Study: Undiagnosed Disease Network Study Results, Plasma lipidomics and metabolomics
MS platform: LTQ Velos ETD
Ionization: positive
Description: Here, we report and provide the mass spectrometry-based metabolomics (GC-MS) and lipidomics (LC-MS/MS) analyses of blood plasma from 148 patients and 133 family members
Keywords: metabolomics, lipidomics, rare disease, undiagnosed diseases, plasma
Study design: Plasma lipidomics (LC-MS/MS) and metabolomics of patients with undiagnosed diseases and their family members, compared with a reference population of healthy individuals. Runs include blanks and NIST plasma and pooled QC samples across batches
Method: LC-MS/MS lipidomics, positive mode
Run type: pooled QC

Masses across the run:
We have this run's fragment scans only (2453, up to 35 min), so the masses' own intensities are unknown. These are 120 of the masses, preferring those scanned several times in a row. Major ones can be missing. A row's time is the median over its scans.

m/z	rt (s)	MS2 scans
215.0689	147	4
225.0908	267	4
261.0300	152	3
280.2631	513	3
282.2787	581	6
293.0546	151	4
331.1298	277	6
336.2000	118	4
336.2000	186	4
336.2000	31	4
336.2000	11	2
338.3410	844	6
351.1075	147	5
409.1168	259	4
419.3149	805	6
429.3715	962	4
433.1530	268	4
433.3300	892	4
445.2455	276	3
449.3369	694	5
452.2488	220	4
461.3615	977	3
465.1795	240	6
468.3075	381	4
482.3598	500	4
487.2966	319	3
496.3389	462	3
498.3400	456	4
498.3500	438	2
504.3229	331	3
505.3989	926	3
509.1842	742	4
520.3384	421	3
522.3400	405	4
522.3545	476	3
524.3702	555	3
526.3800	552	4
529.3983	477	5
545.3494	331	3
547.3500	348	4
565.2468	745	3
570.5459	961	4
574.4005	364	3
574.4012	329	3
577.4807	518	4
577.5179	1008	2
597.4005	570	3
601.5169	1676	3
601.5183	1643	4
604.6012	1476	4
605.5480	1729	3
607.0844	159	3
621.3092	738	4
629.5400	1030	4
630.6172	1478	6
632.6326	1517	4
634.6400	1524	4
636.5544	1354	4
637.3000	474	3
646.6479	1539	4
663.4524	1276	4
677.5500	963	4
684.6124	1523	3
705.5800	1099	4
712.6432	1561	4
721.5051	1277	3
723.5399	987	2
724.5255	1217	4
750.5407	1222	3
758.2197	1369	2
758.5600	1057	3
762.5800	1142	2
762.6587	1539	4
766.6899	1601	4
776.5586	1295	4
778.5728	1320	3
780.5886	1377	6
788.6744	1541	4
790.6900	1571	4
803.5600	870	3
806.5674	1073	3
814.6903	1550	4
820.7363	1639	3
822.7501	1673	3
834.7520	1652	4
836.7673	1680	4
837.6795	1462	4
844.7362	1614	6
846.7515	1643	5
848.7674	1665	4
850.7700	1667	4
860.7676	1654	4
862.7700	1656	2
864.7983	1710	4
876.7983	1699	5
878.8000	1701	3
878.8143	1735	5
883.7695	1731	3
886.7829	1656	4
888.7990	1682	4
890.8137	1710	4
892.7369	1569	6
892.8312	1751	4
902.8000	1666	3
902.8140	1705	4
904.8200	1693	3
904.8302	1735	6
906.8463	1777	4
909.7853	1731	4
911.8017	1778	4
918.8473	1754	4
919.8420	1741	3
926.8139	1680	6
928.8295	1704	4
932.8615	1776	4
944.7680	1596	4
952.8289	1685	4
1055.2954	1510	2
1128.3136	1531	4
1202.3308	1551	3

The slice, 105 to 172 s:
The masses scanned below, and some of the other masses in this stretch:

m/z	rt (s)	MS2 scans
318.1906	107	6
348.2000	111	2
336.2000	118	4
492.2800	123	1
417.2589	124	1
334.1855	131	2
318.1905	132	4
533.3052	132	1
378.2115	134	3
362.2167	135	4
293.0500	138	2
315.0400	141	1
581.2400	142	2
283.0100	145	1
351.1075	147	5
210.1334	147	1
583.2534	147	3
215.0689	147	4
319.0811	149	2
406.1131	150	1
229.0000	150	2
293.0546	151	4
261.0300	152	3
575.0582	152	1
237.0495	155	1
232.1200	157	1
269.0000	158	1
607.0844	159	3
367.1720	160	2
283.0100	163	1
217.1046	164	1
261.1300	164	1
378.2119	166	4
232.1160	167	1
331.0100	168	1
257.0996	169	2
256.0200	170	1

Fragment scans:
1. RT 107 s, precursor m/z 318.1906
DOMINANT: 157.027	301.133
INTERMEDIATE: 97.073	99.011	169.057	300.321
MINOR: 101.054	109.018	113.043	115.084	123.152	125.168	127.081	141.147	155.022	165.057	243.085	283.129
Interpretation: Composition C15H28NO6+; not identified further. This scan alone may not settle the call. Some main peaks are unassigned, so the spectrum may be mixed.

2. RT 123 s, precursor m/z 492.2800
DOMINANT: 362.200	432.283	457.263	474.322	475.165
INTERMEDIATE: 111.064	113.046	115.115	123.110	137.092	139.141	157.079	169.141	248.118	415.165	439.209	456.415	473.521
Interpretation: Tentative composition C23H42NO10+. This scan alone may not settle the call.

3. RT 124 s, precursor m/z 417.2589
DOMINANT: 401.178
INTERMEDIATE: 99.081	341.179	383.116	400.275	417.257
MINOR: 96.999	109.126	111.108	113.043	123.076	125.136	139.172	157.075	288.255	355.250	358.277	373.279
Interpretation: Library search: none. No formula scored well. Small ions: 157.075 C10H9N2+, 99.081 C6H11O+.

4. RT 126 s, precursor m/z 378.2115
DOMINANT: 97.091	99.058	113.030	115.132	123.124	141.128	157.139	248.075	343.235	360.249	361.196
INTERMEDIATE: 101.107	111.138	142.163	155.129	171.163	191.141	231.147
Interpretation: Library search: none. No formula scored well. Small ions: 101.107 C5H13N2+.

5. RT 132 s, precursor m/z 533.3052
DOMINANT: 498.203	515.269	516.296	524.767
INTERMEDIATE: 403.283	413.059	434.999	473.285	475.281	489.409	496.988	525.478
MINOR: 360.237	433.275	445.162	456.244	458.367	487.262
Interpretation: Tentative composition C25H45N2O10+. Another ion of the same compound would help confirm this.

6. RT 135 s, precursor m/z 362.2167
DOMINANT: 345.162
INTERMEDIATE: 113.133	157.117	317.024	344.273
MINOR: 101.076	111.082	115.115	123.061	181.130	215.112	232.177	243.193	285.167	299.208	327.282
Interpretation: Composition C17H32NO7+; not identified further. This scan alone may not settle the call. Some main peaks are unassigned, so the spectrum may be mixed.

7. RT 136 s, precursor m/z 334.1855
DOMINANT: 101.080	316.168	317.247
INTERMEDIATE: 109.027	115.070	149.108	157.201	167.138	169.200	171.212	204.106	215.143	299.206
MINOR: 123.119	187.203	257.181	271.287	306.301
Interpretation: Tentative composition C15H28NO7+. This scan alone may not settle the call.

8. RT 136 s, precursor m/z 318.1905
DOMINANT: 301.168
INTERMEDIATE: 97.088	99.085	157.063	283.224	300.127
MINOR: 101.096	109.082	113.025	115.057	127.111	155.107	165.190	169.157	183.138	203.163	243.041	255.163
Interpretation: Composition C15H28NO6+; not identified further. This scan alone may not settle the call.

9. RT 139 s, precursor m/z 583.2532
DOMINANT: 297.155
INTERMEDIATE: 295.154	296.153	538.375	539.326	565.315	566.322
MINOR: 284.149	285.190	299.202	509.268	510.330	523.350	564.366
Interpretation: Tentative composition C33H35N4O6+.
Peaks:
  284.149 C14H22NO5+
  285.190 C13H25N4O3+
  296.153 C18H20N2O2+•
  297.155 C13H21N4O4+

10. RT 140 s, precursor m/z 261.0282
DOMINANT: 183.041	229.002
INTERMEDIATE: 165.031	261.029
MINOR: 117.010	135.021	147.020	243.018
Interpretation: Likely metal adduct ion.

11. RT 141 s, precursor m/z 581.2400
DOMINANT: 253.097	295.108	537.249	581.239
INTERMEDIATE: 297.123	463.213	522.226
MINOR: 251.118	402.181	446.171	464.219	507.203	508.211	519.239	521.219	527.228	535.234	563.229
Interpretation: Likely formula C33H32N4O6 ([M+H]+, ion C33H33N4O6+). Class: Tetrapyrroles and derivatives.
Peaks:
  251.118 C16H15N2O+
  253.097 C15H13N2O2+
  295.108 C17H15N2O3+
  297.123 C17H17N2O3+
  402.181 C24H24N3O3+
  446.171 C25H24N3O5+
  508.211 C32H30NO5+
  519.239 C32H31N4O3+
  521.219 C31H29N4O4+
  527.228 C30H31N4O5+
  535.234 C32H31N4O4+
  537.249 C32H33N4O4+
  563.229 C33H31N4O5+
  581.239 C33H33N4O6+ (precursor)

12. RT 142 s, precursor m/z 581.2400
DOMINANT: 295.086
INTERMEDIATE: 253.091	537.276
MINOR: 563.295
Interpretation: Tentative composition C33H33N4O6+. Class: Tetrapyrroles and derivatives. This scan alone may not settle the call.
Peaks:
  295.086 C20H11N2O+

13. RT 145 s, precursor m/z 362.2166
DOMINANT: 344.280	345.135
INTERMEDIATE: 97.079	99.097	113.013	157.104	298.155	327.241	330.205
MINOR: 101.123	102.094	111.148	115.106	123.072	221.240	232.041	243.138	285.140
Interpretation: Composition C17H32NO7+; not identified further. This scan alone may not settle the call.

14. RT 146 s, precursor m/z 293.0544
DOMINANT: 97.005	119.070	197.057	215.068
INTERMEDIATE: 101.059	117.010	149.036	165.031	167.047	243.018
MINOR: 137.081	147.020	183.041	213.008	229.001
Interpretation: Likely inorganic or metal-containing ion. This scan alone may not settle the call.

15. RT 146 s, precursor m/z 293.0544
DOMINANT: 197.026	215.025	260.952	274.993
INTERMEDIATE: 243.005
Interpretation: Likely inorganic or metal-containing ion. This scan alone may not settle the call.

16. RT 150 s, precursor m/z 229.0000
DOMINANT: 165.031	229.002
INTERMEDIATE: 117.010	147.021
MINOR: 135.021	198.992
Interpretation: Likely calcium adduct ion: CaC5H7N3O5+.

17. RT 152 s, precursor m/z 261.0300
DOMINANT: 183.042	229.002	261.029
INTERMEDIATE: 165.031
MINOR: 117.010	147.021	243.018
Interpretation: Likely metal adduct ion.

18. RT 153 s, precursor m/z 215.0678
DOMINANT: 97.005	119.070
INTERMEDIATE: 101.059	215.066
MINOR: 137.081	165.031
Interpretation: Tentative composition C6H16O6P+. Class: Organic phosphonic acids and derivatives.
Peaks:
  97.005 CH6O3P+
  101.059 C5H9O2+
  119.070 C5H11O3+
  165.031 C5H10O4P+
  215.066 C6H16O6P+ (precursor)

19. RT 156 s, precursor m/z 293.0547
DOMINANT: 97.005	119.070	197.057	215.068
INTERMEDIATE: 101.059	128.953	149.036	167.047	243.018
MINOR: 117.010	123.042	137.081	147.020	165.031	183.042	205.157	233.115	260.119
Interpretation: Likely inorganic or metal-containing ion. This scan alone may not settle the call.

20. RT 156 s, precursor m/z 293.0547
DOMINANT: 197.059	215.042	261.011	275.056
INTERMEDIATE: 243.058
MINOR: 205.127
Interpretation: Likely inorganic or metal-containing ion. This scan alone may not settle the call.

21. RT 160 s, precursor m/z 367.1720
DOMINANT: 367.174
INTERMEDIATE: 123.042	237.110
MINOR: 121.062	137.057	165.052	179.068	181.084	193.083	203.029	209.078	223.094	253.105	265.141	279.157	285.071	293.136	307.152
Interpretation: Likely formula C17H28O7 ([M+Na]+, ion C17H28NaO7+).
Peaks:
  121.062 C6H10NaO+
  123.042 C5H8NaO2+
  137.057 C6H10NaO2+
  165.052 C7H10NaO3+
  179.068 C8H12NaO3+
  181.084 C8H14NaO3+
  193.083 C9H14NaO3+
  209.078 C9H14NaO4+
  223.094 C10H16NaO4+
  237.110 C11H18NaO4+
  253.105 C11H18NaO5+
  265.141 C13H22NaO4+
  279.157 C14H24NaO4+
  293.136 C14H22NaO5+
  307.152 C15H24NaO5+
  367.174 C17H28NaO7+ (precursor)

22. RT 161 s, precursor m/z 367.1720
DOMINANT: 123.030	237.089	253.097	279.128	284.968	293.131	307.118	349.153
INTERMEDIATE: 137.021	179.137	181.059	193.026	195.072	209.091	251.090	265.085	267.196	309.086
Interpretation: Tentative composition C17H28NaO7+. This scan alone may not settle the call.

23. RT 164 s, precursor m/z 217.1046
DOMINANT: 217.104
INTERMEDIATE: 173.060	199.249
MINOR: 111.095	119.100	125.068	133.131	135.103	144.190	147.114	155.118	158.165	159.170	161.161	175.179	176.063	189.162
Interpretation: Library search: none. No formula scored well.

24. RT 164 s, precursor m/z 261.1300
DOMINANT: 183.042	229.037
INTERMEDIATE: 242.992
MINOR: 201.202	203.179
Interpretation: Composition C10H22NaO6+; not identified further. Another ion of the same compound would help confirm this. Some main peaks are unassigned, so the spectrum may be mixed.

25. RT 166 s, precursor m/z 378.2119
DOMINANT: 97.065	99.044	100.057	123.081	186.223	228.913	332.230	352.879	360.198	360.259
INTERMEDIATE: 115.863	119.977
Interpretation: Tentative composition C17H32NO8+. Another ion of the same compound would help confirm this.

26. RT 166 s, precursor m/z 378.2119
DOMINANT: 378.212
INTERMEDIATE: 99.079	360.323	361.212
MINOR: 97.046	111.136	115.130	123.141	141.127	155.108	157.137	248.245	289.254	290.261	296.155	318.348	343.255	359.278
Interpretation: Tentative composition C17H32NO8+. Another ion of the same compound would help confirm this.

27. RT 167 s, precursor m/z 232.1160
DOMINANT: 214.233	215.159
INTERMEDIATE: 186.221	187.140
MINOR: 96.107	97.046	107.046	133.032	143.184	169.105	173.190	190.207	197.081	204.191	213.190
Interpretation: Tentative composition C8H19NNaO5+. Another ion of the same compound would help confirm this.

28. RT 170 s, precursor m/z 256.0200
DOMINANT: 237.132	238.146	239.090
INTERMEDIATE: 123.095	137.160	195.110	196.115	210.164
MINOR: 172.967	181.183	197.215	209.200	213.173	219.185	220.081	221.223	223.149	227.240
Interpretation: Tentative composition C9H10N3O2S2+.

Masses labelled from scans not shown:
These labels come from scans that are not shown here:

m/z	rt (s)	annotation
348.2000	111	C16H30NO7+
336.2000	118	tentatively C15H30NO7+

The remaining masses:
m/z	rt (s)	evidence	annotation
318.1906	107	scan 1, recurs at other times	probably C15H28NO6+ (the spectrum may be mixed) (perhaps background, or a peak's tail)
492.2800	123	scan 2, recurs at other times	tentatively C23H42NO10+ (perhaps background, or a peak's tail)
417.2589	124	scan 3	not assigned
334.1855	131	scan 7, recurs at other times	tentatively C15H28NO7+ (perhaps background, or a peak's tail)
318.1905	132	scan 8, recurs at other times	probably C15H28NO6+ (perhaps background, or a peak's tail)
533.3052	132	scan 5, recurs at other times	tentatively C25H45N2O10+ (perhaps background, or a peak's tail)
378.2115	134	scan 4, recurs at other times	not assigned (perhaps background, or a peak's tail)
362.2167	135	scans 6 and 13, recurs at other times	probably C17H32NO7+ (the spectrum may be mixed) (perhaps background, or a peak's tail)
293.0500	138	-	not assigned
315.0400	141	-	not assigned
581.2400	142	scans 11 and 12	probably C33H32N4O6 [M+H]+
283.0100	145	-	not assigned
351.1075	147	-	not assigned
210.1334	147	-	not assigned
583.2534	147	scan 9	tentatively C33H35N4O6+
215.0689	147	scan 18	tentatively C6H16O6P+
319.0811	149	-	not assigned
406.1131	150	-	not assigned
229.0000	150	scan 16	probably a calcium adduct ion
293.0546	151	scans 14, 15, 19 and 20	probably an inorganic or metal-containing ion
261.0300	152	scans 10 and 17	probably a metal adduct ion
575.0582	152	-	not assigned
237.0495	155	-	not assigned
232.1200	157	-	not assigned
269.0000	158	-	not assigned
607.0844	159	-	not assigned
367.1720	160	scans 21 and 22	probably C17H28O7 [M+Na]+
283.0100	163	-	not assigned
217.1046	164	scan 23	not assigned
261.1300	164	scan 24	probably C10H22NaO6+ (the spectrum may be mixed)
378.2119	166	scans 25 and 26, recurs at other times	tentatively C17H32NO8+ (perhaps background, or a peak's tail)
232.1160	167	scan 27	tentatively C8H19NNaO5+
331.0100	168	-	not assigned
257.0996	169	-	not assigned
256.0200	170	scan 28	tentatively C9H10N3O2S2+